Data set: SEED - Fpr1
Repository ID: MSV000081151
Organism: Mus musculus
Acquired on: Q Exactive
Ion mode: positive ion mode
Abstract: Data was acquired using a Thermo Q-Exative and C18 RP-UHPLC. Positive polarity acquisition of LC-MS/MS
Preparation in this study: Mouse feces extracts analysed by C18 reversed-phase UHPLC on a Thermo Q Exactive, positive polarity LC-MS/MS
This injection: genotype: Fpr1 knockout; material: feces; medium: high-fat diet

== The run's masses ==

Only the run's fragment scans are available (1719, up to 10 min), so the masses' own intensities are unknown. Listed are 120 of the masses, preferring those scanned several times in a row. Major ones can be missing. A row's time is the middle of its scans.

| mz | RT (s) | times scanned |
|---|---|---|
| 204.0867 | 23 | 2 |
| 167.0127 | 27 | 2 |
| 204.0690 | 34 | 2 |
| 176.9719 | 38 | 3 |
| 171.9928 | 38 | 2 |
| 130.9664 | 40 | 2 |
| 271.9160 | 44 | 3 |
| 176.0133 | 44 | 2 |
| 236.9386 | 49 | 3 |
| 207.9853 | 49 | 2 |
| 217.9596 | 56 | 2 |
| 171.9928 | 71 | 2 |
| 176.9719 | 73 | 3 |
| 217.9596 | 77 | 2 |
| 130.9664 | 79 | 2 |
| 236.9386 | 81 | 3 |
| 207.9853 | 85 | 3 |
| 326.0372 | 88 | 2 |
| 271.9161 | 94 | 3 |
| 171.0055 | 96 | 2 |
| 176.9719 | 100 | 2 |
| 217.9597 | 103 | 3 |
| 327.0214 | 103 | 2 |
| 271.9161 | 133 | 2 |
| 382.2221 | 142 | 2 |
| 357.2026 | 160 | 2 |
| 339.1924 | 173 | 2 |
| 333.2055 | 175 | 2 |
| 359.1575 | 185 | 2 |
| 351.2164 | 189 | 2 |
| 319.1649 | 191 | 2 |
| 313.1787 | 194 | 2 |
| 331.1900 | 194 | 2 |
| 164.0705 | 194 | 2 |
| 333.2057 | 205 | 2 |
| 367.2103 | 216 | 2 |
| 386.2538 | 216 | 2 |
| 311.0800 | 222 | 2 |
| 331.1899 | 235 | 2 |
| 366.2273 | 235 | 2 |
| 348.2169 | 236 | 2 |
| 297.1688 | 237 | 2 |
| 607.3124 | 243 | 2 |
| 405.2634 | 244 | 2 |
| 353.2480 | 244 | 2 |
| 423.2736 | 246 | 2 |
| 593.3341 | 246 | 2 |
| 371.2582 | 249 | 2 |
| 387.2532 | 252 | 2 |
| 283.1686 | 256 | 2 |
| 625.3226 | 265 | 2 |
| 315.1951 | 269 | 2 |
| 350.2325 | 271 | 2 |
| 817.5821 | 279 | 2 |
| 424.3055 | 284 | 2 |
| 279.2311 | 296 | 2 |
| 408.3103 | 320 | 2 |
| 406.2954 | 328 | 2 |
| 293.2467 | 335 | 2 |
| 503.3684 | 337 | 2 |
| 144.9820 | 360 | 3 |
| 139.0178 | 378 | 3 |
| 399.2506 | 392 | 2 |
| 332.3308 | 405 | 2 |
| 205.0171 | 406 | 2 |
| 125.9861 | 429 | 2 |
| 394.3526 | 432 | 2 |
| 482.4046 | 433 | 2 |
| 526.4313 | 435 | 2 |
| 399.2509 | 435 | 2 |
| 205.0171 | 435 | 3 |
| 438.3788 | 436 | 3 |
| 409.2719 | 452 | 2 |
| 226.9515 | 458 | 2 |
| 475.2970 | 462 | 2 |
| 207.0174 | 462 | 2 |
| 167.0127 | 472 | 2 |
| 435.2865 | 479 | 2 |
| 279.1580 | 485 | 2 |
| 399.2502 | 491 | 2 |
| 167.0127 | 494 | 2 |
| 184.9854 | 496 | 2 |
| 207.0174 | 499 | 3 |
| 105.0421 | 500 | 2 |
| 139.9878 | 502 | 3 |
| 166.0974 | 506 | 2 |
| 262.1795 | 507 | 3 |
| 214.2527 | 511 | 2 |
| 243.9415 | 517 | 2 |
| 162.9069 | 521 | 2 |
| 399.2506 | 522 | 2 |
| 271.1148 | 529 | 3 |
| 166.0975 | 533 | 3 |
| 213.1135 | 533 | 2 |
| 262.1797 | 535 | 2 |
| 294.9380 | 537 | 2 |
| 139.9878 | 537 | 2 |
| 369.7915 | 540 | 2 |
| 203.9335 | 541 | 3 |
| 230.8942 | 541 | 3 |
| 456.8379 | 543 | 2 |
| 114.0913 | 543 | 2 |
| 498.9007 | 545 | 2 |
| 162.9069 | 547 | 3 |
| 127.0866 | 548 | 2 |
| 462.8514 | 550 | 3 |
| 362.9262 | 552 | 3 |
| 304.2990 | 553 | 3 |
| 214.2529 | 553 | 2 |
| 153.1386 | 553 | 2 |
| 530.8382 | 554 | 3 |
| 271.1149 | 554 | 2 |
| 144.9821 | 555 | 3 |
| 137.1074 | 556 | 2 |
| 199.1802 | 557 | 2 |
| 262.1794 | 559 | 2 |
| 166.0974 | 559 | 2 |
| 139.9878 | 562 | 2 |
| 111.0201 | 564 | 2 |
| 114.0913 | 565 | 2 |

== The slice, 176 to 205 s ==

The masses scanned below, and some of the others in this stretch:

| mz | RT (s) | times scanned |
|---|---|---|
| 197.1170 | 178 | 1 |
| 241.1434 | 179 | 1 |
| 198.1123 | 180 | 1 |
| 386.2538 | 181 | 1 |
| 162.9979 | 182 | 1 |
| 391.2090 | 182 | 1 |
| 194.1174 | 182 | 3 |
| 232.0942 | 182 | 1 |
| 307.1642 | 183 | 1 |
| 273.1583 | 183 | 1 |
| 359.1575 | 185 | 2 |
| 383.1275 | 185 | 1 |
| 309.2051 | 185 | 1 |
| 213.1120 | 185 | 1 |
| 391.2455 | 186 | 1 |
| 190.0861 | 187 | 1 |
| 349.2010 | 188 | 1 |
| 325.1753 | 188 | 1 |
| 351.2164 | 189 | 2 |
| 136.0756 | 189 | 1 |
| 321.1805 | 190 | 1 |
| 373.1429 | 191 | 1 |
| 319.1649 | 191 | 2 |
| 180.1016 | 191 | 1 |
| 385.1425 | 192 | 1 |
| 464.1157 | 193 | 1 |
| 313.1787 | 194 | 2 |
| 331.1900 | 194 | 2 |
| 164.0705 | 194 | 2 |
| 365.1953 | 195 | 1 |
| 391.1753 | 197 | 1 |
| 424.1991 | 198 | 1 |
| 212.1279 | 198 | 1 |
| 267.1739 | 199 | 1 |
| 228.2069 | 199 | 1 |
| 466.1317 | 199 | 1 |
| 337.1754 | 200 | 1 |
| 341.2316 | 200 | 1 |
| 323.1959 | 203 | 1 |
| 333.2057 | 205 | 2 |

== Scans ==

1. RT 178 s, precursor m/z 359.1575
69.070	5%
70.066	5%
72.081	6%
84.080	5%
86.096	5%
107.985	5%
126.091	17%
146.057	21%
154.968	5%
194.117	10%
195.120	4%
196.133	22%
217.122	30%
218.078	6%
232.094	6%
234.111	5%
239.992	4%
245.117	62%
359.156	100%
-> Tentative composition C17H24N2NaO5+. This ion alone may not settle the call. Estimated probability 0.59.
Fragment ions:
69.070: C5H9+
70.066: C4H8N+
72.081: C4H10N+
84.080: C5H10N+
86.096: C5H12N+
126.091: C7H12NO+
146.057: C7H9NNaO+
194.117: C11H16NO2+
196.133: C11H18NO2+
217.122: C14H17O2+
218.078: C10H13NNaO3+
232.094: C11H15NNaO3+
234.111: C11H17NNaO3+
245.117: C15H17O3+
359.156: C17H24N2NaO5+ (precursor)

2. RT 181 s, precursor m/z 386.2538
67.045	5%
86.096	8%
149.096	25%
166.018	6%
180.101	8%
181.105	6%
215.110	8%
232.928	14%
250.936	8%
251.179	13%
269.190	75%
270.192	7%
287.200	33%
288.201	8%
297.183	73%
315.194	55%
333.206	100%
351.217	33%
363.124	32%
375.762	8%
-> Losses from the precursor: H2O + NH3 to 351.217. Fragments with one fitting formula: 86.096 C5H12N+.

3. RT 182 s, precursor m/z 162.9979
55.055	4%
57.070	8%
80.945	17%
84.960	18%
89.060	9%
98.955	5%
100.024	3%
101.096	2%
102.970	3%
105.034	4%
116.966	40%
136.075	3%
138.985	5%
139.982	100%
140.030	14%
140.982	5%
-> Reads as inorganic or metal-containing ion. Estimated probability 0.80.

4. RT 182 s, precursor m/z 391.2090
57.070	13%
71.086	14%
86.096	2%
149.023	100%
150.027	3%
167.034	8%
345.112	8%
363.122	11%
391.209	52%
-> Ion C20H32NaO6+, likely [M+Na]+ of C20H32O6; structure open. This ion alone may not settle the call. Estimated probability 0.86.
Fragment ions:
57.070: C4H9+
71.086: C5H11+
149.023: C8H5O3+
167.034: C8H7O4+
391.209: C20H32NaO6+ (precursor)

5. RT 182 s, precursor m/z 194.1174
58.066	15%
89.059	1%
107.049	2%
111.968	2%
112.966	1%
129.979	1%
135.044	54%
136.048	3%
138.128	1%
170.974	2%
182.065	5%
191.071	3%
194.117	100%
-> [M]+ of C11H16NO2; best candidate, uncertain: (4-carboxyphenyl)methyl-trimethylazanium, C[N+](C)(C)Cc1ccc(C(=O)O)cc1. Estimated probability 0.57.
Fragment ions:
58.066: C3H8N+
135.044: C8H7O2+ loss of C3H9N
194.117: C11H16NO2+ (precursor)
Possible structures for C11H16NO2 [M]+ (probability):
(4-carboxyphenyl)methyl-trimethylazanium, C[N+](C)(C)Cc1ccc(C(=O)O)cc1 57%
(3-carboxyphenyl)methyl-trimethylazanium, C[N+](C)(C)Cc1cccc(C(=O)O)c1 6%
other 37%

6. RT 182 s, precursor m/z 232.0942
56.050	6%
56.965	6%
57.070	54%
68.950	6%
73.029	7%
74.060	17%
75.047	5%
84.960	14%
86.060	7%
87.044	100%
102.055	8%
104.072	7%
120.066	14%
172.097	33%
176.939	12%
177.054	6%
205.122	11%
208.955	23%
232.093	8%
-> Ion C11H15NNaO3+, likely [M+Na]+ of C11H15NO3; structure open. This ion alone may not settle the call. Estimated probability 0.73.
Fragment ions:
56.050: C3H6N+
57.070: C4H9+
73.029: C3H5O2+
74.060: C3H8NO+
86.060: C4H8NO+
87.044: C4H7O2+
102.055: C4H8NO2+
120.066: C4H10NO3+
172.097: C8H14NO3+ loss of C3HNa
177.054: C10H9O3+
232.093: C11H15NNaO3+ (precursor)

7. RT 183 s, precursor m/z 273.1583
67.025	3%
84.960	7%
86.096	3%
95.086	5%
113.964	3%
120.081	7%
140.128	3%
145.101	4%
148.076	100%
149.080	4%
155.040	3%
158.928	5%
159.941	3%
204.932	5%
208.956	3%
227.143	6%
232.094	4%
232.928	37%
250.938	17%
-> Fragments with one fitting formula: 120.081 C8H10N+, 95.086 C7H11+.

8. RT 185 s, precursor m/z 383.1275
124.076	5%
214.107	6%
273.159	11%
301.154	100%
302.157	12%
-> Fragments with one fitting formula: 124.076 C7H10NO+. Formula candidates: C17H23N2O6S+ 0.10.

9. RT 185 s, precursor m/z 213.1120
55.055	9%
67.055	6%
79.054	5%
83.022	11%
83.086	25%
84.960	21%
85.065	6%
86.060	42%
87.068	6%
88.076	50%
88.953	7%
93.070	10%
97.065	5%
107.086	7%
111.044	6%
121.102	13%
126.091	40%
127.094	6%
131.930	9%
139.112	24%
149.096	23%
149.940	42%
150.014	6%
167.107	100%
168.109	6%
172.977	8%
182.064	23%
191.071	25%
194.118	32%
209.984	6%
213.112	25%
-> Ion C11H17O4+, likely [M+H]+ of C11H16O4; structure open. Some main peaks are unassigned, so the spectrum may be mixed.

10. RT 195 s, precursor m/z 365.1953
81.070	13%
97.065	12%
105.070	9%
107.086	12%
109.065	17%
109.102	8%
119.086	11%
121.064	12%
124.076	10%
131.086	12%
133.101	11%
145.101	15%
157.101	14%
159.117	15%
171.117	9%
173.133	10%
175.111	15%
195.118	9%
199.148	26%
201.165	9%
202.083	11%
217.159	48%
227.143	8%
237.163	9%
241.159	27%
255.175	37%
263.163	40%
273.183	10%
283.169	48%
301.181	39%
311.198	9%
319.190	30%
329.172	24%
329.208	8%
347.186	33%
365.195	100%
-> Ion C20H29O6+, likely [M+H]+ of C20H28O6; structure open. Estimated probability 0.82.
Fragment ions:
81.070: C6H9+
97.065: C6H9O+
105.070: C8H9+
107.086: C8H11+
109.065: C7H9O+
109.102: C8H13+
119.086: C9H11+
121.064: C8H9O+
131.086: C10H11+
133.101: C10H13+
145.101: C11H13+
157.101: C12H13+
159.117: C12H15+
171.117: C13H15+
173.133: C13H17+
175.111: C12H15O+
199.148: C15H19+
201.165: C15H21+
217.159: C15H21O+
227.143: C16H19O+
237.163: C18H21+
241.159: C17H21O+
255.175: C18H23O+
263.163: C16H23O3+
283.169: C19H23O2+
301.181: C19H25O3+ loss of CH2O2 + H2O
319.190: C19H27O4+ loss of CH2O2
347.186: C20H27O5+ loss of H2O
365.195: C20H29O6+ (precursor)

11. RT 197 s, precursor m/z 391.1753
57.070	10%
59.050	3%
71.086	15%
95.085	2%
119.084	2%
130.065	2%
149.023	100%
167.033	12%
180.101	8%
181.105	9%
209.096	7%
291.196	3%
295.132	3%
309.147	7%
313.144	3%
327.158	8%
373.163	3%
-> Likely H-trp-trp-oh, NC(Cc1c[nH]c2ccccc12)C(=O)NC(Cc1c[nH]c2ccccc12)C(=O)O or a close isomer (C22H22N4O3, [M+H]+). Estimated probability 0.80. Class: Carboxylic acids and derivatives. This scan alone may not settle the call.
Fragment ions:
57.070: C4H9+
71.086: C5H11+
149.023: C8H5O3+
167.033: C6H5N3O3+•
180.101: C10H14NO2+
209.096: C15H13O+

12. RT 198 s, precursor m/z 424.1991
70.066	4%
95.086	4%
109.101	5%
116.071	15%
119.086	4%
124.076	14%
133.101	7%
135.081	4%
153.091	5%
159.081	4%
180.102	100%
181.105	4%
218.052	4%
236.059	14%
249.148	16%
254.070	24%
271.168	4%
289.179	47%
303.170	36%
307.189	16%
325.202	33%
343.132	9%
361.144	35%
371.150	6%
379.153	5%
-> Fragments with one fitting formula: 133.101 C10H13+, 124.076 C7H10NO+, 116.071 C5H10NO2+.

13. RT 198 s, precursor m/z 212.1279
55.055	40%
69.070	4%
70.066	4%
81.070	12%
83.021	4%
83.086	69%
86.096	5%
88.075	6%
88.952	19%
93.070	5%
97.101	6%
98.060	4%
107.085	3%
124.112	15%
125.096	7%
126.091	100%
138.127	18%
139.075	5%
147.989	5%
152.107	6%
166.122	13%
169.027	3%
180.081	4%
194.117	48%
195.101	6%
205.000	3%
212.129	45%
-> Ion C11H18NO3+, likely [M+H]+ of C11H17NO3; structure open. Estimated probability 0.84.
Fragment ions:
55.055: C4H7+
70.066: C4H8N+
81.070: C6H9+
83.086: C6H11+
86.096: C5H12N+
88.075: C4H10NO+
93.070: C7H9+
97.101: C7H13+
98.060: C5H8NO+
124.112: C8H14N+ loss of C3H4O3
125.096: C8H13O+ loss of C3H5NO2
126.091: C7H12NO+ loss of C4H6O2
138.127: C9H16N+ loss of C2H2O3
139.075: C8H11O2+ loss of C3H7NO
152.107: C9H14NO+ loss of C2H4O2
166.122: C10H16NO+ loss of CH2O2
194.117: C11H16NO2+ loss of H2O
195.101: C11H15O3+ loss of NH3
212.129: C11H18NO3+ (precursor)

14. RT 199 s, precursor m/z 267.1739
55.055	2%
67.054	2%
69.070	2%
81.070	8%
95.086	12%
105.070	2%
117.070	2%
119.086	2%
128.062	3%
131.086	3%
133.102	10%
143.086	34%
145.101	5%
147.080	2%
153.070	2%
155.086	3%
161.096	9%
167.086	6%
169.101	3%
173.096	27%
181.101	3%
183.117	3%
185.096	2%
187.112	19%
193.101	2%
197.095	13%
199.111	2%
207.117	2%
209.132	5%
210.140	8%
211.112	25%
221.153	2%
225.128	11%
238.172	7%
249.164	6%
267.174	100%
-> Composition C19H23O+; not identified further. Estimated probability 0.99.
Fragment ions:
55.055: C4H7+
67.054: C5H7+
69.070: C5H9+
81.070: C6H9+
95.086: C7H11+
105.070: C8H9+
117.070: C9H9+
119.086: C9H11+
131.086: C10H11+
133.102: C10H13+
143.086: C11H11+
145.101: C11H13+
147.080: C10H11O+
153.070: C12H9+
155.086: C12H11+
161.096: C11H13O+
167.086: C13H11+
169.101: C13H13+ loss of C6H10O
173.096: C12H13O+ loss of C7H10
181.101: C14H13+ loss of C5H10O
183.117: C14H15+ loss of C5H8O
185.096: C13H13O+ loss of C6H10
187.112: C13H15O+ loss of C6H8
193.101: C15H13+ loss of C4H10O
197.095: C14H13O+ loss of C5H10
199.111: C14H15O+ loss of C5H8
207.117: C16H15+ loss of C3H8O
209.132: C16H17+ loss of C3H6O
210.140: C16H18+•
211.112: C15H15O+ loss of C4H8
225.128: C16H17O+ loss of C3H6
238.172: C18H22+•
249.164: C19H21+ loss of H2O
267.174: C19H23O+ (precursor)

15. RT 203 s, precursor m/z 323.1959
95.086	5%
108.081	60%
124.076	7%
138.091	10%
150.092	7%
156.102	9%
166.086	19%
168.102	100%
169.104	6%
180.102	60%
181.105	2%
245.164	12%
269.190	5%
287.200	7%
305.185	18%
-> Tentative composition C17H27N2O4+. Estimated probability 0.64.
Fragment ions:
95.086: C7H11+
108.081: C7H10N+
124.076: C7H10NO+
138.091: C8H12NO+
150.092: C9H12NO+
156.102: C8H14NO2+
166.086: C9H12NO2+
168.102: C9H14NO2+
180.102: C10H14NO2+
245.164: C15H21N2O+ loss of C2H6O3
305.185: C17H25N2O3+ loss of H2O

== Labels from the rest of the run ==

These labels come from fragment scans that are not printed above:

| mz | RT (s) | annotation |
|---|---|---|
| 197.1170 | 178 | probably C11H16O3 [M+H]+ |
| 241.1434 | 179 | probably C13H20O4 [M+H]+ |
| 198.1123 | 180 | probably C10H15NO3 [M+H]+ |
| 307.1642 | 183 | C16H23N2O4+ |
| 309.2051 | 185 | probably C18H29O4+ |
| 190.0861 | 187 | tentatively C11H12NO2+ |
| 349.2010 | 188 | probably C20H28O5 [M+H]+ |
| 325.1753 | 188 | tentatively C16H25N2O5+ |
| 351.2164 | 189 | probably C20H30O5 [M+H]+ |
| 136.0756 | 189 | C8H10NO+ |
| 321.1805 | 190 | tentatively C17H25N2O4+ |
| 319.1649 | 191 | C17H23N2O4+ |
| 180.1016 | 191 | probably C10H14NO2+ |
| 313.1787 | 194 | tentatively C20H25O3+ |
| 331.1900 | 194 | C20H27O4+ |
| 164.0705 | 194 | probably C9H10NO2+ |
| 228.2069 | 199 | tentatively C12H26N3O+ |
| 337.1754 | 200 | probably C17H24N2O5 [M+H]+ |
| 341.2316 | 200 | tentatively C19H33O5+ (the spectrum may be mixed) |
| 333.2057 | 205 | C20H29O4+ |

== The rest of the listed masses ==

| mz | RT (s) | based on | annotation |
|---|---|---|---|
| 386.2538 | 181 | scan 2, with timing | probably [M+NH4]+ of the molecule that gives 391.2090 (C20H32O6) |
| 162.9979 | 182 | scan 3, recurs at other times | probably an inorganic or metal-containing ion (perhaps background, or a peak's tail) |
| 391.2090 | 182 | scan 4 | probably C20H32O6 [M+Na]+ |
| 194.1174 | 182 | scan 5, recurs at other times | tentatively (4-carboxyphenyl)methyl-trimethylazanium, C11H16NO2 [M]+, usually a lab contaminant (perhaps background, or a peak's tail) |
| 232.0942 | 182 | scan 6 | probably C11H15NO3 [M+Na]+ |
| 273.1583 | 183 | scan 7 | not assigned |
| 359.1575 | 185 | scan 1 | tentatively C17H24N2NaO5+ |
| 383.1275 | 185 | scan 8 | not assigned |
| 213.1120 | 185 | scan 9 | probably C11H16O4 [M+H]+ (the spectrum may be mixed) |
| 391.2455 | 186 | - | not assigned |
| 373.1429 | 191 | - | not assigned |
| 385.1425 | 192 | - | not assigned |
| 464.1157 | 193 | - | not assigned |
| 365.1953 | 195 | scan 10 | probably C20H28O6 [M+H]+ |
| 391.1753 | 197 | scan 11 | likely H-trp-trp-oh or an isomer, C22H22N4O3 [M+H]+ |
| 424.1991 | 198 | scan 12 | not assigned |
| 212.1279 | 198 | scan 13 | probably C11H17NO3 [M+H]+ |
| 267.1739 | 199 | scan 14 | C19H23O+ |
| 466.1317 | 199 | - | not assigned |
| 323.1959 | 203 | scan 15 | tentatively C17H27N2O4+ |

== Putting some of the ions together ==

- At 182 s, 2 masses probably come from one molecule, C20H32O6: 391.2090 [M+Na]+ and 386.2538 [M+NH4]+.